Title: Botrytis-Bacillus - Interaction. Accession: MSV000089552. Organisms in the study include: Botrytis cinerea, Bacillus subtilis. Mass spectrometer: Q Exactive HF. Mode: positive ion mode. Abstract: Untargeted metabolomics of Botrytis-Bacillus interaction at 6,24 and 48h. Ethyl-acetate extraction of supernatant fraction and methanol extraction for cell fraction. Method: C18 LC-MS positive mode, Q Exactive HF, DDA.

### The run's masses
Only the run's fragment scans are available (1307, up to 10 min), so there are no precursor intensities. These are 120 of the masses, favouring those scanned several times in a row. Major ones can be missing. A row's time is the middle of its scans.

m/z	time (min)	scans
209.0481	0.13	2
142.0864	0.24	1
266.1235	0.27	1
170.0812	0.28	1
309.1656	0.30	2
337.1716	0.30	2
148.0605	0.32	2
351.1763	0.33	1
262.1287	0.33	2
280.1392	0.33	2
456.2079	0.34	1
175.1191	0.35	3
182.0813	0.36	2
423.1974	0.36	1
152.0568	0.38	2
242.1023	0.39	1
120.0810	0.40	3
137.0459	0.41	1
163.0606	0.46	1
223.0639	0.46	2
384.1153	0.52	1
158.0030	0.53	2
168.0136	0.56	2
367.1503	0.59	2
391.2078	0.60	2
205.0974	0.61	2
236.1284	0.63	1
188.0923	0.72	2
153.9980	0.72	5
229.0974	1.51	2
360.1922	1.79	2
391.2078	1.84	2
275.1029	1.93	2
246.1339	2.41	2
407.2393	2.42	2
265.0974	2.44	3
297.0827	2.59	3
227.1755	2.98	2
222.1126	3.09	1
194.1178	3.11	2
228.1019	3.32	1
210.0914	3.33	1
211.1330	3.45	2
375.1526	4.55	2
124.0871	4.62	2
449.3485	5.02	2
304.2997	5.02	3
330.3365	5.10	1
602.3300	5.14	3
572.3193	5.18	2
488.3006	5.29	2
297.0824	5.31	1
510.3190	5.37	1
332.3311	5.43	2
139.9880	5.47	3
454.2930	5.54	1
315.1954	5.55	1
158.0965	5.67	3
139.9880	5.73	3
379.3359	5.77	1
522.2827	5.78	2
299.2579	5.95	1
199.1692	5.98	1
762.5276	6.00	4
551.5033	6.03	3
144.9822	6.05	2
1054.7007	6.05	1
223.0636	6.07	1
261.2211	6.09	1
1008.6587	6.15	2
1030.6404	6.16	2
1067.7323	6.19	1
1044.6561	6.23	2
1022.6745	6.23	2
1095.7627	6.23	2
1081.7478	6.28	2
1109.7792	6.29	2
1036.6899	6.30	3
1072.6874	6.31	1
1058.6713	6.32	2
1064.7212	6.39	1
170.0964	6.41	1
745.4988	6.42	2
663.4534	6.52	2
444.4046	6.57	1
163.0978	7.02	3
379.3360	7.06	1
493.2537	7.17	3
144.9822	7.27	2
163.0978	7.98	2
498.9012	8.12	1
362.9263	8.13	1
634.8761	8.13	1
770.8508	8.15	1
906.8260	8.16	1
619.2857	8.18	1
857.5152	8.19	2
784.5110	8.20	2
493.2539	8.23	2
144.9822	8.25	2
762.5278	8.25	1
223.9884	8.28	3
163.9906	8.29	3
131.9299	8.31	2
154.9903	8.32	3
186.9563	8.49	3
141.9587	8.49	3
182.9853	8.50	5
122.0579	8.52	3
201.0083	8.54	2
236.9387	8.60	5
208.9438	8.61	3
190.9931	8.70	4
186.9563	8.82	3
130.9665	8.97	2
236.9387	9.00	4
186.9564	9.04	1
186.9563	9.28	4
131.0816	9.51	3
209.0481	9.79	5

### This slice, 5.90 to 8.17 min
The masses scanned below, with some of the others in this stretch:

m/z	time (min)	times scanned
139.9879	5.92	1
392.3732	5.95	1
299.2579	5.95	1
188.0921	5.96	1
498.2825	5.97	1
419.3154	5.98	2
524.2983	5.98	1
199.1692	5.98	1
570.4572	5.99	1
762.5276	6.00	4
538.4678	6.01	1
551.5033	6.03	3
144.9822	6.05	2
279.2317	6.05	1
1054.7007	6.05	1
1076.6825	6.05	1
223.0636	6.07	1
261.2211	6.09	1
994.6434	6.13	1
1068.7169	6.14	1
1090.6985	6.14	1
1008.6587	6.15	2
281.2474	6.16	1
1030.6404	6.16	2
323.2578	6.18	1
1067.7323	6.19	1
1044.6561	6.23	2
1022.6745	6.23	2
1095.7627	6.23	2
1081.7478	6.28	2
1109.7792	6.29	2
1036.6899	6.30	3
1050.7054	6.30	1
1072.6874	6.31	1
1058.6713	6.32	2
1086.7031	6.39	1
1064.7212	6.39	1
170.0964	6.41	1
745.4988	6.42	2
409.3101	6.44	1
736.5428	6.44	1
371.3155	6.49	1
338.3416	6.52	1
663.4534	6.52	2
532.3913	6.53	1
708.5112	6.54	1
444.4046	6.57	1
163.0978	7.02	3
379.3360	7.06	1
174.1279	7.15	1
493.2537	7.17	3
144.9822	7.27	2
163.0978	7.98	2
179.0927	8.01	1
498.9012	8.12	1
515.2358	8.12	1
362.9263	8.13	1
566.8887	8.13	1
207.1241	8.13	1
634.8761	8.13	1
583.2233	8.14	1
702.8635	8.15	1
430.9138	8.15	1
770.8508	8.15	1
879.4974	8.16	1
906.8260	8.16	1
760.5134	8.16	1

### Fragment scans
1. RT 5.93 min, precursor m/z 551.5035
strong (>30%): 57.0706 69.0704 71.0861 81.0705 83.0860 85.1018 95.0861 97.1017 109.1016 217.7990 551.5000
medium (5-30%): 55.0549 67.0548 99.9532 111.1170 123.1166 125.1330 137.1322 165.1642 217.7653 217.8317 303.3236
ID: Best ion formula, uncertain: C35H67O4+.
Annotated peaks: 551.5000 C35H67O4+ (precursor); 165.1642 C12H21+; 137.1322 C10H17+; 125.1330 C9H17+; 123.1166 C9H15+; 111.1170 C8H15+; 109.1016 C8H13+; 97.1017 C7H13+; 95.0861 C7H11+; 85.1018 C6H13+; 83.0860 C6H11+; 81.0705 C6H9+; 71.0861 C5H11+; 69.0704 C5H9+; 67.0548 C5H7+; 57.0706 C4H9+; 55.0549 C4H7+

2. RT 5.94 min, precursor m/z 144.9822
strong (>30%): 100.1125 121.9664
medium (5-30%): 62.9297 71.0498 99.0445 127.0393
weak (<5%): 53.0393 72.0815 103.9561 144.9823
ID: Likely inorganic or metal-containing ion. A better scan would help confirm this.

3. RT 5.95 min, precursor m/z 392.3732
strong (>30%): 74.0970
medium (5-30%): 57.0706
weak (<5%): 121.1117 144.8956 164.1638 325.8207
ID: Best ion formula, uncertain: C22H50NO4+. A better scan would help confirm this.
Annotated peaks: 74.0970 C4H12N+; 57.0706 C4H9+

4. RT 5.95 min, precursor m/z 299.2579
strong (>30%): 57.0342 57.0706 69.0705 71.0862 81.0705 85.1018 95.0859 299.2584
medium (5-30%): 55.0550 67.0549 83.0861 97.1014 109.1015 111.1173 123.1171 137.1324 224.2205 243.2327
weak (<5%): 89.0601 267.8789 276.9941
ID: Likely the lipid MG 15:0 (C18H36O4, [M+H-H2O]+).
Annotated peaks: 299.2584 C18H35O3+ (precursor); 243.2327 C15H31O2+ (loss of C3H4O); 137.1324 C10H17+; 123.1171 C9H15+; 111.1173 C8H15+; 109.1015 C8H13+; 97.1014 C7H13+; 95.0859 C7H11+; 85.1018 C6H13+; 83.0861 C6H11+; 81.0705 C6H9+; 71.0862 C5H11+; 69.0705 C5H9+; 67.0549 C5H7+; 57.0706 C4H9+; 57.0342 C3H5O+; 55.0550 C4H7+

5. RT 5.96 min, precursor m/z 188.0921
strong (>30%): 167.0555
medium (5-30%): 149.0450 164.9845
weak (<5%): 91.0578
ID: Likely siloxane background ion.

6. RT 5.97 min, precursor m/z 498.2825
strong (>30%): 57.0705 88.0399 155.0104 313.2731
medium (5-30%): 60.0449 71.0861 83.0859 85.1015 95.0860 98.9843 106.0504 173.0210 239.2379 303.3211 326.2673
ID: Composition C22H45NO9P+; not identified further. Likely class: Glycerophospholipids.
Annotated peaks: 239.2379 C16H31O+; 173.0210 C3H10O6P+; 155.0104 C3H8O5P+; 106.0504 C3H8NO3+; 98.9843 H4O4P+; 95.0860 C7H11+; 88.0399 C3H6NO2+; 85.1015 C6H13+; 83.0859 C6H11+; 71.0861 C5H11+; 60.0449 C2H6NO+; 57.0705 C4H9+

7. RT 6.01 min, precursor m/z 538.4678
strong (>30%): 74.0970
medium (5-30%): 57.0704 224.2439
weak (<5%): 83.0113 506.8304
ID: Low-mass fragments fit 74.0970 C4H12N+, 57.0704 C4H9+. Formula: undetermined. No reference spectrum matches.

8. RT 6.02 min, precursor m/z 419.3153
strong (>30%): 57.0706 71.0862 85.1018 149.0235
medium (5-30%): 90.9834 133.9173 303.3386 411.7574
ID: Ion C26H43O4+, likely [M+H]+ of C26H42O4; structure open.
Annotated peaks: 149.0235 C8H5O3+; 85.1018 C6H13+; 71.0862 C5H11+; 57.0706 C4H9+

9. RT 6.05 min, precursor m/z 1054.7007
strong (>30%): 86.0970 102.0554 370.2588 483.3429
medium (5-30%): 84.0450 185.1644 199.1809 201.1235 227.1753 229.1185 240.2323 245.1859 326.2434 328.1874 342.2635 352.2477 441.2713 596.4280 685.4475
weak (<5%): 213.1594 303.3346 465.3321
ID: [M+H]+ of C53H95N7O14; a weak lead is CCC(C)CCCCCCCCC(O)CC(=O)NC(CCC(=O)O)C(=O)NC(CC(C)C)C(=O)NC(CC(C)C)C(=O)NC(C(=O)NC(CC(=O)O)C(=O)NC(CC(C)C)C(=O)NC(CC(C)C)C(=O)O)C(C)C or something close to it. Likely class: Carboxylic acids and derivatives.
Candidates for C53H95N7O14 [M+H]+, with the chance of each: 0.19 CCC(C)CCCCCCCCC(O)CC(=O)NC(CCC(=O)O)C(=O)NC(CC(C)C)C(=O)NC(CC(C)C)C(=O)NC(C(=O)NC(CC(=O)O)C(=O)NC(CC(C)C)C(=O)NC(CC(C)C)C(=O)O)C(C)C; 0.12 CC(C)CCCCCCCCCC(O)CC(=O)NC(CCC(=O)O)C(=O)NC(CC(C)C)C(=O)NC(CC(C)C)C(=O)NC(C(=O)NC(CC(=O)O)C(=O)NC(CC(C)C)C(=O)NC(CC(C)C)C(=O)O)C(C)C; 0.05 Gageostatin B, CCC(C)CC(C)CCCCCC(O)CC(=O)NC(CCC(=O)O)C(=O)NC(CC(C)C)C(=O)NC(CC(C)C)C(=O)NC(C(=O)NC(CC(=O)O)C(=O)NC(CC(C)C)C(=O)NC(CC(C)C)C(=O)O)C(C)C; 0.64 not listed
Annotated peaks: 483.3429 C26H47N2O6+; 370.2588 C20H36NO5+; 328.1874 C15H26N3O5+; 245.1859 C12H25N2O3+; 240.2323 C15H30NO+; 229.1185 C10H17N2O4+; 227.1753 C12H23N2O2+; 201.1235 C9H17N2O3+; 199.1809 C11H23N2O+; 185.1644 C10H21N2O+; 102.0554 C4H8NO2+; 86.0970 C5H12N+; 84.0450 C4H6NO+

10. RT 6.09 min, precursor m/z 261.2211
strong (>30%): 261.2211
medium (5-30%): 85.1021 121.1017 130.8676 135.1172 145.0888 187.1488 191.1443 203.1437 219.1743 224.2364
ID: Best ion formula, uncertain: C18H29O+.
Annotated peaks: 261.2211 C18H29O+ (precursor); 219.1743 C15H23O+ (loss of C3H6); 203.1437 C14H19O+ (loss of C4H10); 191.1443 C13H19O+ (loss of C5H10); 187.1488 C14H19+ (loss of C4H10O); 135.1172 C10H15+; 121.1017 C9H13+; 85.1021 C6H13+

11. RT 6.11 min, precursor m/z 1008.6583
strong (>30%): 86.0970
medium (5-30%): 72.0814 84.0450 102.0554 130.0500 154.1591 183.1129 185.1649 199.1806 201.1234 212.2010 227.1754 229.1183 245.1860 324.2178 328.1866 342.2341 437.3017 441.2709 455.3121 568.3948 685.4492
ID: Ion C51H90N7O13+, likely [M+H]+ of C51H89N7O13; structure open. Likely class: Peptidomimetics.
Candidates for C51H89N7O13 [M+H]+, with the chance of each: 0.27 CC(C)CCCCCCCCC1CC(=O)NC(CCC(=O)O)C(=O)NC(CC(C)C)C(=O)NC(CC(C)C)C(=O)NC(C(C)C)C(=O)NC(CC(=O)O)C(=O)NC(CC(C)C)C(=O)NC(C(C)C)C(=O)O1; 0.05 CCCCCCCCCCCC1CC(=O)NC(CCC(=O)O)C(=O)NC(CC(C)C)C(=O)NC(CC(C)C)C(=O)NC(C(C)C)C(=O)NC(CC(=O)O)C(=O)NC(CC(C)C)C(=O)NC(C(C)C)C(=O)O1 (in silico); 0.04 CCC(C)CCCCCCCC1CC(=O)NC(CCC(=O)O)C(=O)NC(CC(C)C)C(=O)NC(CC(C)C)C(=O)NC(C(C)C)C(=O)NC(CC(=O)O)C(=O)NC(CC(C)C)C(=O)NC(C(C)C)C(=O)O1; 0.64 not listed
Annotated peaks: 455.3121 C24H43N2O6+; 437.3017 C24H41N2O5+; 342.2341 C26H30+•; 328.1866 C15H26N3O5+; 245.1860 C12H25N2O3+; 229.1183 C10H17N2O4+; 227.1754 C12H23N2O2+; 212.2010 C13H26NO+; 201.1234 C9H17N2O3+; 199.1806 C11H23N2O+; 185.1649 C10H21N2O+; 183.1129 C9H15N2O2+; 154.1591 C10H20N+; 130.0500 C5H8NO3+; 102.0554 C4H8NO2+; 86.0970 C5H12N+; 84.0450 C4H6NO+; 72.0814 C4H10N+

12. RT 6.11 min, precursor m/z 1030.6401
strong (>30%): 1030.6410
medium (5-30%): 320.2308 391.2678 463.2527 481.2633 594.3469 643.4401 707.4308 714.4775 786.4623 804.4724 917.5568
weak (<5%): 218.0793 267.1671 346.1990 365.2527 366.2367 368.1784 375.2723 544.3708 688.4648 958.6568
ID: Comes out with scan 11, and together they fit one molecule, C51H89N7O13, as [M+H]+ there and [M+Na]+ here. The ion is then C51H89N7NaO13+.
Candidates for C51H89N7O13 [M+Na]+, with the chance of each: 0.17 Surfactin A, CC(C)CCCCCCCC1CC(=O)NC(CCC(=O)O)C(=O)NC(CC(C)C)C(=O)NC(CC(C)C)C(=O)NC(C(C)C)C(=O)NC(CC(=O)O)C(=O)NC(CC(C)C)C(=O)NC(CC(C)C)C(=O)O1; 0.08 CCC(C)C1NC(=O)C(CC(C)C)NC(=O)C(CC(=O)O)NC(=O)C(C(C)C)NC(=O)C(CC(C)C)NC(=O)C(CC(C)C)NC(=O)C(CCC(=O)O)NC(=O)CC(CCCCCCCC(C)C)OC1=O; 0.08 CCC(C)CCCCCCC1CC(=O)NC(CCC(=O)O)C(=O)NC(CC(C)C)C(=O)NC(CC(C)C)C(=O)NC(C(C)C)C(=O)NC(CC(=O)O)C(=O)NC(CC(C)C)C(=O)NC(CC(C)C)C(=O)O1; 0.06 CCC(C)CCCCCCC1CC(=O)NC(CCC(=O)O)C(=O)NC(CC(C)C)C(=O)NC(CC(C)C)C(=O)NC(C(C)C)C(=O)NC(CC(=O)O)C(=O)NC(CC(C)C)C(=O)NC(C(C)CC)C(=O)O1; 0.03 Gageostatin C, CCC(C)CC(C)CCCC=CC(=O)NC(CCC(=O)O)C(=O)NC(CC(C)C)C(=O)NC(CC(C)C)C(=O)NC(C(=O)NC(CC(=O)O)C(=O)NC(CC(C)C)C(=O)NC(CC(C)C)C(=O)O)C(C)C; 0.58 not listed
Annotated peaks: 1030.6410 C51H89N7NaO13+ (precursor); 958.6568 C49H89N7NaO10+ (loss of C2O3); 917.5568 C45H78N6NaO12+; 375.2723 C16H35N6O4+; 368.1784 C12H26N5O8+; 267.1671 C9H23N4O5+

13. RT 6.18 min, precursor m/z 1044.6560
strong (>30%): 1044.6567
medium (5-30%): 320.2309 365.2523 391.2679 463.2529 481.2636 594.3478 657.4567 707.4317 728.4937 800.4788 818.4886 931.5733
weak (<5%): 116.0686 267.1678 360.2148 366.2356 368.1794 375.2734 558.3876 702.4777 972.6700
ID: Level 2: Surfactin B | C52H91N7O13 | [M+Na]+ | CC(C)CCCCCCCCC1CC(=O)NC(CCC(=O)O)C(=O)NC(CC(C)C)C(=O)NC(CC(C)C)C(=O)NC(C(C)C)C(=O)NC(CC(=O)O)C(=O)NC(CC(C)C)C(=O)NC(CC(C)C)C(=O)O1 Chain, branch and double-bond positions are not determined.
Annotated peaks: 1044.6567 C52H91N7NaO13+ (precursor); 931.5733 C46H80N6NaO12+; 366.2356 C14H32N5O6+

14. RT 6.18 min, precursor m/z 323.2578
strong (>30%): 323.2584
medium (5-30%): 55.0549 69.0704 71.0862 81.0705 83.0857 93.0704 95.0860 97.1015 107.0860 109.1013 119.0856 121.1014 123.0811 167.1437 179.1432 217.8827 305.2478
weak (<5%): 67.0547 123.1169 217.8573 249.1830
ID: Ion C20H35O3+, likely [M+H]+ of C20H34O3; structure open.
Candidates for C20H34O3 [M+H]+, with the chance of each: 0.19 CCCc1oc(CCCCCCCCCCC(=O)O)c(C)c1C; 0.10 CCCCCc1oc(CCCCCCCCC(=O)O)c(C)c1C; 0.71 not listed
Annotated peaks: 323.2584 C20H35O3+ (precursor); 305.2478 C20H33O2+ (loss of H2O); 179.1432 C12H19O+; 167.1437 C11H19O+; 123.1169 C9H15+; 123.0811 C8H11O+; 121.1014 C9H13+; 119.0856 C9H11+; 109.1013 C8H13+; 107.0860 C8H11+; 97.1015 C7H13+; 95.0860 C7H11+; 93.0704 C7H9+; 83.0857 C6H11+; 81.0705 C6H9+; 71.0862 C5H11+; 69.0704 C5H9+; 67.0547 C5H7+; 55.0549 C4H7+

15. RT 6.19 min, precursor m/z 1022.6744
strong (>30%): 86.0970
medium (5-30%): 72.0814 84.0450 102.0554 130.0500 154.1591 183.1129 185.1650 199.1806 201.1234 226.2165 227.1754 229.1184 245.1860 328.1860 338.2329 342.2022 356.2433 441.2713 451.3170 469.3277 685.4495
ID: Appears at about the same time as scan 13, and the two masses fit one molecule, C52H91N7O13, as [M+Na]+ there and [M+H]+ here. So this ion is probably C52H92N7O13+.
Annotated peaks: 469.3277 C25H45N2O6+; 451.3170 C25H43N2O5+; 356.2433 C19H34NO5+; 342.2022 C16H28N3O5+; 338.2329 C19H32NO4+; 328.1860 C13H24N6O4+•; 245.1860 C12H25N2O3+; 229.1184 C10H17N2O4+; 227.1754 C12H23N2O2+; 226.2165 C14H28NO+; 201.1234 C9H17N2O3+; 199.1806 C11H23N2O+; 185.1650 C10H21N2O+; 183.1129 C9H15N2O2+; 154.1591 C10H20N+; 130.0500 C5H8NO3+; 102.0554 C4H8NO2+; 86.0970 C5H12N+; 84.0450 C4H6NO+; 72.0814 C4H10N+

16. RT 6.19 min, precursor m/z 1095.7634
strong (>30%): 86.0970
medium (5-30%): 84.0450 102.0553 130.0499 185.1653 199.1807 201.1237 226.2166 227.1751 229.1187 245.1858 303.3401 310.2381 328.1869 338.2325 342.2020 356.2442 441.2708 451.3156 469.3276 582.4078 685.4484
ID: Best ion formula, uncertain: C56H103N8O13+.
Annotated peaks: 469.3276 C25H45N2O6+; 451.3156 C21H39N8O3+; 338.2325 C19H32NO4+; 328.1869 C15H26N3O5+; 310.2381 C18H32NO3+; 245.1858 C12H25N2O3+; 229.1187 C10H17N2O4+; 227.1751 C12H23N2O2+; 226.2166 C14H28NO+; 201.1237 C9H17N2O3+; 199.1807 C11H23N2O+; 185.1653 C10H21N2O+; 130.0499 C5H8NO3+; 102.0553 C4H8NO2+; 86.0970 C5H12N+; 84.0450 C4H6NO+

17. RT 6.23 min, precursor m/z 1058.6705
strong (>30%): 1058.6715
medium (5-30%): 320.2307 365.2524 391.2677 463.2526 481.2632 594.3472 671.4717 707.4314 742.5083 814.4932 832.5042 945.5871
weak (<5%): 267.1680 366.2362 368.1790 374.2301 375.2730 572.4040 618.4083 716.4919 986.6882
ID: Ion C53H93N7NaO13+, likely [M+Na]+ of C53H93N7O13; structure open. Likely class: Peptidomimetics.
Annotated peaks: 1058.6715 C53H93N7NaO13+ (precursor); 986.6882 C51H93N7NaO10+ (loss of C2O3); 945.5871 C47H82N6NaO12+; 267.1680 C12H24N2NaO3+

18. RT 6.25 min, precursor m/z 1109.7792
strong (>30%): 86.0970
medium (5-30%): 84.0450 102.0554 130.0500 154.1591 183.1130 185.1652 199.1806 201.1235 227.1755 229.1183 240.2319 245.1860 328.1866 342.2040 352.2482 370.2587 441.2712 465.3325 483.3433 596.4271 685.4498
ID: Ion C57H105N8O13+, likely [M+NH4]+ of C57H101N7O13; structure open. Likely class: Peptidomimetics.
Annotated peaks: 483.3433 C26H47N2O6+; 465.3325 C26H45N2O5+; 370.2587 C20H36NO5+; 352.2482 C20H34NO4+; 328.1866 C15H26N3O5+; 245.1860 C12H25N2O3+; 240.2319 C15H30NO+; 229.1183 C10H17N2O4+; 227.1755 C12H23N2O2+; 201.1235 C9H17N2O3+; 199.1806 C11H23N2O+; 185.1652 C10H21N2O+; 183.1130 C9H15N2O2+; 154.1591 C10H20N+; 130.0500 C5H8NO3+; 102.0554 C4H8NO2+; 86.0970 C5H12N+; 84.0450 C4H6NO+

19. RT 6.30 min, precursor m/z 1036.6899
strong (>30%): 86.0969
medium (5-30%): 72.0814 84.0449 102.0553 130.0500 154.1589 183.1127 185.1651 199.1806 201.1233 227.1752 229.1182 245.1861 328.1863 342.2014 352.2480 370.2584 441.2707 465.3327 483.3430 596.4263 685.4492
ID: Comes out with scan 17, and together they fit one molecule, C53H93N7O13, as [M+Na]+ there and [M+H]+ here. So this ion is probably C53H94N7O13+.
Annotated peaks: 483.3430 C26H47N2O6+; 465.3327 C26H45N2O5+; 352.2480 C20H34NO4+; 245.1861 C12H25N2O3+; 229.1182 C10H17N2O4+; 227.1752 C12H23N2O2+; 201.1233 C9H17N2O3+; 199.1806 C11H23N2O+; 185.1651 C10H21N2O+; 183.1127 C9H15N2O2+; 154.1589 C10H20N+; 130.0500 C5H8NO3+; 102.0553 C4H8NO2+; 86.0969 C5H12N+; 84.0449 C4H6NO+; 72.0814 C4H10N+

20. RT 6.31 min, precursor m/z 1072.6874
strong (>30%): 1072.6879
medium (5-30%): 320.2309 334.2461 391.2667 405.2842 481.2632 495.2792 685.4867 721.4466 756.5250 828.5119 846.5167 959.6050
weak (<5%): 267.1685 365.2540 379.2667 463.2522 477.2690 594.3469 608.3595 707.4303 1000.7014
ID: Ion C54H95N7NaO13+, likely [M+Na]+ of C54H95N7O13; structure open. Likely class: Peptidomimetics.
Candidates for C54H95N7O13 [M+Na]+, with the chance of each: 0.08 CCC(C)CCCCCCCCC1CC(=O)NC(CCC(=O)OC)C(=O)NC(CC(C)C)C(=O)NC(CC(C)C)C(=O)NC(C(C)C)C(=O)NC(CC(=O)O)C(=O)NC(CC(C)C)C(=O)NC(CC(C)C)C(=O)O1; 0.04 Surfactin D, CC(C)CCCCCCCCCCC1CC(=O)NC(CCC(=O)O)C(=O)NC(CC(C)C)C(=O)NC(CC(C)C)C(=O)NC(C(C)C)C(=O)NC(CC(=O)O)C(=O)NC(CC(C)C)C(=O)NC(CC(C)C)C(=O)O1; 0.03 CCC(C)C1NC(=O)C(CC(C)C)NC(=O)C(CC(=O)O)NC(=O)C(C(C)C)NC(=O)C(CC(C)C)NC(=O)C(CC(C)C)NC(=O)C(CCC(=O)O)NC(=O)CC(CCCCCCCCCCC(C)C)OC1=O (in silico); 0.85 not listed
Annotated peaks: 1072.6879 C54H95N7NaO13+ (precursor); 846.5167 C37H73N7NaO13+; 707.4303 C32H64N2NaO13+; 391.2667 C16H35N6O5+; 379.2667 C15H35N6O5+; 267.1685 C12H24N2NaO3+

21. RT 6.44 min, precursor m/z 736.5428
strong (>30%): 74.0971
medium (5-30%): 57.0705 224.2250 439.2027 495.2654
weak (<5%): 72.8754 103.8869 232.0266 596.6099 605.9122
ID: Best ion formula, uncertain: C51H71NNaO+. A better scan would help confirm this.
Annotated peaks: 495.2654 C35H36NaO+; 439.2027 C31H28NaO+; 74.0971 C4H12N+; 57.0705 C4H9+

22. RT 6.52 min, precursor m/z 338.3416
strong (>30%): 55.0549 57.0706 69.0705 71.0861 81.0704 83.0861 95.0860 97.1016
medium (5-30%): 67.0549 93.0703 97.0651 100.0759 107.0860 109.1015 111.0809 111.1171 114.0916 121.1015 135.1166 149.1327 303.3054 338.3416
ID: Ion C22H44NO+, likely [M+H]+ of C22H43NO; structure open. Likely class: Fatty Acyls.
Annotated peaks: 338.3416 C22H44NO+ (precursor); 303.3054 C22H39+ (loss of H2O + NH3); 149.1327 C11H17+; 135.1166 C10H15+; 121.1015 C9H13+; 114.0916 C6H12NO+; 111.1171 C8H15+; 111.0809 C7H11O+; 109.1015 C8H13+; 107.0860 C8H11+; 100.0759 C5H10NO+; 97.1016 C7H13+; 97.0651 C6H9O+; 95.0860 C7H11+; 93.0703 C7H9+; 83.0861 C6H11+; 81.0704 C6H9+; 71.0861 C5H11+; 69.0705 C5H9+; 67.0549 C5H7+; 57.0706 C4H9+; 55.0549 C4H7+

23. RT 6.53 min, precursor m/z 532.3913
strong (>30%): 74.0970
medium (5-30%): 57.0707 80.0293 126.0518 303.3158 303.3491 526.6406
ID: Composition C32H55NO3P+; not identified further. Likely class: Benzene and substituted derivatives. A better scan would help confirm this.
Annotated peaks: 57.0707 C4H9+

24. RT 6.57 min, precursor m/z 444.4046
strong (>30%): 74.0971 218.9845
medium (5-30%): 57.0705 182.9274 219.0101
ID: Best ion formula, uncertain: C26H54NO4+.
Candidates for C26H53NO4 [M+H]+, with the chance of each: 0.23 (1-hydroxy-3-octadecoxypropan-2-yl) N-butylcarbamate, CCCCCCCCCCCCCCCCCCOCC(CO)OC(=O)NCCCC; 0.77 not listed
Annotated peaks: 74.0971 C4H12N+; 57.0705 C4H9+

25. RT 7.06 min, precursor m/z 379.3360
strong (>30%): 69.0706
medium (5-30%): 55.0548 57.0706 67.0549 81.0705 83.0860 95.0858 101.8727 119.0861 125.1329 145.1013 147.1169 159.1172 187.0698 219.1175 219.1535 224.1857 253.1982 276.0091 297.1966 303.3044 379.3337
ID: Tentatively Ergosterol, CC(C)C(C)C=CC(C)C1CCC2C3=CC=C4CC(O)CCC4(C)C3CCC21C (C28H44O, [M+H-H2O]+). Likely class: Steroids and steroid derivatives.
Candidates for C28H44O [M+H-H2O]+, with the chance of each: 0.69 Ergosterol, CC(C)C(C)C=CC(C)C1CCC2C3=CC=C4CC(O)CCC4(C)C3CCC21C; 0.31 not listed
Annotated peaks: 379.3337 C28H43+ (precursor); 303.3044 C22H39+ (loss of C6H4); 159.1172 C12H15+; 147.1169 C11H15+; 145.1013 C11H13+; 125.1329 C9H17+; 119.0861 C9H11+; 95.0858 C7H11+; 83.0860 C6H11+; 81.0705 C6H9+; 69.0706 C5H9+; 67.0549 C5H7+; 57.0706 C4H9+; 55.0548 C4H7+

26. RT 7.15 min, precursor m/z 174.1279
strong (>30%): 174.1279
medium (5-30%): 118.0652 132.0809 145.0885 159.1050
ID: [M+H]+ of C12H15N; a weak lead is 2,2,4-Trimethyl-1,2-dihydroquinoline, CC1=CC(C)(C)Nc2ccccc21 or something close to it.
Candidates for C12H15N [M+H]+, with the chance of each: 0.44 2,2,4-Trimethyl-1,2-dihydroquinoline, CC1=CC(C)(C)Nc2ccccc21; 0.56 not listed
Annotated peaks: 174.1279 C12H16N+ (precursor); 159.1050 C11H13N+•; 145.0885 C10H11N+•; 132.0809 C9H10N+ (loss of C3H6); 118.0652 C8H8N+ (loss of C4H8)

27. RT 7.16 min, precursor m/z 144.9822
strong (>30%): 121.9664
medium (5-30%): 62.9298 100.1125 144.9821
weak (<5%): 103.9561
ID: Likely inorganic or metal-containing ion.

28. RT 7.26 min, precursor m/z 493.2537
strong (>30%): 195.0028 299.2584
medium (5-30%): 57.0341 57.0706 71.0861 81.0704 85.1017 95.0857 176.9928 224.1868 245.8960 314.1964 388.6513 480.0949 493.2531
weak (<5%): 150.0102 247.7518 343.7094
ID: Likely the lipid LPG 15:0 (C21H43O9P, [M+Na]+).
Annotated peaks: 493.2531 C21H43NaO9P+ (precursor); 299.2584 C18H35O3+; 195.0028 C3H9NaO6P+; 176.9928 C3H7NaO5P+; 95.0857 C7H11+; 85.1017 C6H13+; 81.0704 C6H9+; 71.0861 C5H11+; 57.0706 C4H9+; 57.0341 C3H5O+

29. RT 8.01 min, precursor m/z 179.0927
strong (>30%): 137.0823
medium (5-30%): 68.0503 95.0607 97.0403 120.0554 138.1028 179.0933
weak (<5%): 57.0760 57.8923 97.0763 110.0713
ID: Ion C8H11N4O+, likely [M+H]+ of C8H10N4O; structure open.
Annotated peaks: 179.0933 C8H11N4O+ (precursor); 137.0823 C6H9N4+ (loss of C2H2O); 120.0554 C6H6N3+ (loss of C2H5NO); 110.0713 C5H8N3+ (loss of C3H3NO); 97.0763 C5H9N2+ (loss of C3H2N2O); 97.0403 C4H5N2O+ (loss of C4H6N2); 95.0607 C5H7N2+ (loss of C3H4N2O); 68.0503 C4H6N+

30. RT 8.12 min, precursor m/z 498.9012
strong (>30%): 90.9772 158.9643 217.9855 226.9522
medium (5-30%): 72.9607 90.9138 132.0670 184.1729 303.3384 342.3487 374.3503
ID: Likely salt cluster ion.

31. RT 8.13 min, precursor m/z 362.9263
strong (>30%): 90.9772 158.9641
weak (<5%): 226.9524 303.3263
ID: Likely salt cluster ion.

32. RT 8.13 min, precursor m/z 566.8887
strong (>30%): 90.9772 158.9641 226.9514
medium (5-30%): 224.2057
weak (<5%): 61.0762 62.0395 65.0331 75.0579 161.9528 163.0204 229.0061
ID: Likely salt cluster ion.

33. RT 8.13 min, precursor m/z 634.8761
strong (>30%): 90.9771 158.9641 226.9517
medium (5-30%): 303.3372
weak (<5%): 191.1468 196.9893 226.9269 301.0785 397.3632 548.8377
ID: Likely salt cluster ion.

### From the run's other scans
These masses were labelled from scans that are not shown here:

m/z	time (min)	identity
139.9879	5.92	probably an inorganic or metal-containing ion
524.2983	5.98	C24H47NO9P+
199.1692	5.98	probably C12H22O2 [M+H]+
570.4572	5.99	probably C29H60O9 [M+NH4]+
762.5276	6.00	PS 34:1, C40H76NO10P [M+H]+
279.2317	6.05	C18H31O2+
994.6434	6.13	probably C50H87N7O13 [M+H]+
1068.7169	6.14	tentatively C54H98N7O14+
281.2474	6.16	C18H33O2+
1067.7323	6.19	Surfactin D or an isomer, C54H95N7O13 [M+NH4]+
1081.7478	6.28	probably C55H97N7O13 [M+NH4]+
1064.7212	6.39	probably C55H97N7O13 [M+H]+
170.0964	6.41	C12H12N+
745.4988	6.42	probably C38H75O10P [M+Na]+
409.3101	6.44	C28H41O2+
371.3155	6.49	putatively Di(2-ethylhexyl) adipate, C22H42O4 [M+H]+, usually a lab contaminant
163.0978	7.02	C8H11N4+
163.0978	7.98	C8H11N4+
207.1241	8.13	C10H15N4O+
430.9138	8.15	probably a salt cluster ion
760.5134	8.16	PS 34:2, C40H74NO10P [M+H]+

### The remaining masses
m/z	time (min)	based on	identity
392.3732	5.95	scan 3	tentatively C22H50NO4+
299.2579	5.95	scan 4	likely MG 15:0, C18H36O4 [M+H-H2O]+
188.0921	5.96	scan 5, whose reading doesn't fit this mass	unlabelled
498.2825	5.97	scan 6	C22H45NO9P+
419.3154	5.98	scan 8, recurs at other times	probably C26H42O4 [M+H]+ (perhaps background, or a peak's tail)
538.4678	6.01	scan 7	unlabelled
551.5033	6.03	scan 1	tentatively C35H67O4+
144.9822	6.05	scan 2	probably an inorganic or metal-containing ion
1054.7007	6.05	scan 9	tentatively CCC(C)CCCCCCCCC(O)CC(=O)NC(CCC(=O)O)C(=O)NC(CC(C)C)C(=O)NC(CC(C)C)C(=O)NC(C(=O)NC(CC(=O)O)C(=O)NC(CC(C)C)C(=O)NC(CC(C)C)C(=O)O)C(C)C or an isomer, C53H95N7O14 [M+H]+
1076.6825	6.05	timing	probably [M+Na]+ of the molecule that gives 1054.7007 (C53H95N7O14)
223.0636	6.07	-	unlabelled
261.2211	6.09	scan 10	tentatively C18H29O+
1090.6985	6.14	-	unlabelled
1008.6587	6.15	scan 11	probably C51H89N7O13 [M+H]+
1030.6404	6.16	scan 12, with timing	probably [M+Na]+ of the molecule that gives 1008.6587 (C51H89N7O13)
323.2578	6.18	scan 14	probably C20H34O3 [M+H]+
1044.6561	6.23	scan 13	putatively Surfactin B or an isomer, C52H91N7O13 [M+Na]+
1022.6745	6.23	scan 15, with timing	probably [M+H]+ of the molecule that gives 1044.6561 (putatively Surfactin B or an isomer)
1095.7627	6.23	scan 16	tentatively C56H103N8O13+
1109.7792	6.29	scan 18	probably C57H101N7O13 [M+NH4]+
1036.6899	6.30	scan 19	probably C53H93N7O13 [M+H]+
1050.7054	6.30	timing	probably [M+H]+ of the molecule that gives 1072.6874 (C54H95N7O13)
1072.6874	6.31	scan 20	probably C54H95N7O13 [M+Na]+
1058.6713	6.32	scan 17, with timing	probably [M+Na]+ of the molecule that gives 1036.6899 (C53H93N7O13)
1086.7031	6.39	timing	probably [M+Na]+ of the molecule that gives 1064.7212 (C55H97N7O13)
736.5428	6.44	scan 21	tentatively C51H71NNaO+
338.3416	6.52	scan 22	probably C22H43NO [M+H]+
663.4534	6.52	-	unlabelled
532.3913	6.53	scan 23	probably C32H55NO3P+
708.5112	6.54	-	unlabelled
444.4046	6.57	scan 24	tentatively C26H54NO4+
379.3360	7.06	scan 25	tentatively Ergosterol, C28H44O [M+H-H2O]+
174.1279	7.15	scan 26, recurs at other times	tentatively 2,2,4-Trimethyl-1,2-dihydroquinoline or an isomer, C12H15N [M+H]+, usually a lab contaminant (perhaps background, or a peak's tail)
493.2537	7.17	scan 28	likely LPG 15:0, C21H43O9P [M+Na]+
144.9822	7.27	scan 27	probably an inorganic or metal-containing ion
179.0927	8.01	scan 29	probably C8H10N4O [M+H]+
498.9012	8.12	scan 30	probably a salt cluster ion
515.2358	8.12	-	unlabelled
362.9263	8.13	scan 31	probably a salt cluster ion
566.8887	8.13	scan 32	probably a salt cluster ion
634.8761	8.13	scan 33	probably a salt cluster ion
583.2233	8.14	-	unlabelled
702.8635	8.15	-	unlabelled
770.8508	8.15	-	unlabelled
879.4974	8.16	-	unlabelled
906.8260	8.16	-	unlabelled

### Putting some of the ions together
- At 6.05 min, 2 masses probably come from one molecule, tentatively CCC(C)CCCCCCCCC(O)CC(=O)NC(CCC(=O)O)C(=O)NC(CC(C)C)C(=O)NC(CC(C)C)C(=O)NC(C(=O)NC(CC(=O)O)C(=O)NC(CC(C)C)C(=O)NC(CC(C)C)C(=O)O)C(C)C or an isomer (C53H95N7O14): 1054.7007 [M+H]+ and 1076.6825 [M+Na]+.
- At 6.15 min, 2 masses probably come from one molecule, C51H89N7O13: 1008.6587 [M+H]+ and 1030.6404 [M+Na]+.
- At 6.23 min, 2 masses probably come from one molecule, putatively Surfactin B or an isomer (C52H91N7O13): 1044.6561 [M+Na]+ and 1022.6745 [M+H]+.
- At 6.30 min, 2 masses probably come from one molecule, C53H93N7O13: 1036.6899 [M+H]+ and 1058.6713 [M+Na]+.
- At 6.31 min, 2 masses probably come from one molecule, C54H95N7O13: 1072.6874 [M+Na]+ and 1050.7054 [M+H]+.
- At 6.39 min, 2 masses probably come from one molecule, C55H97N7O13: 1064.7212 [M+H]+ and 1086.7031 [M+Na]+.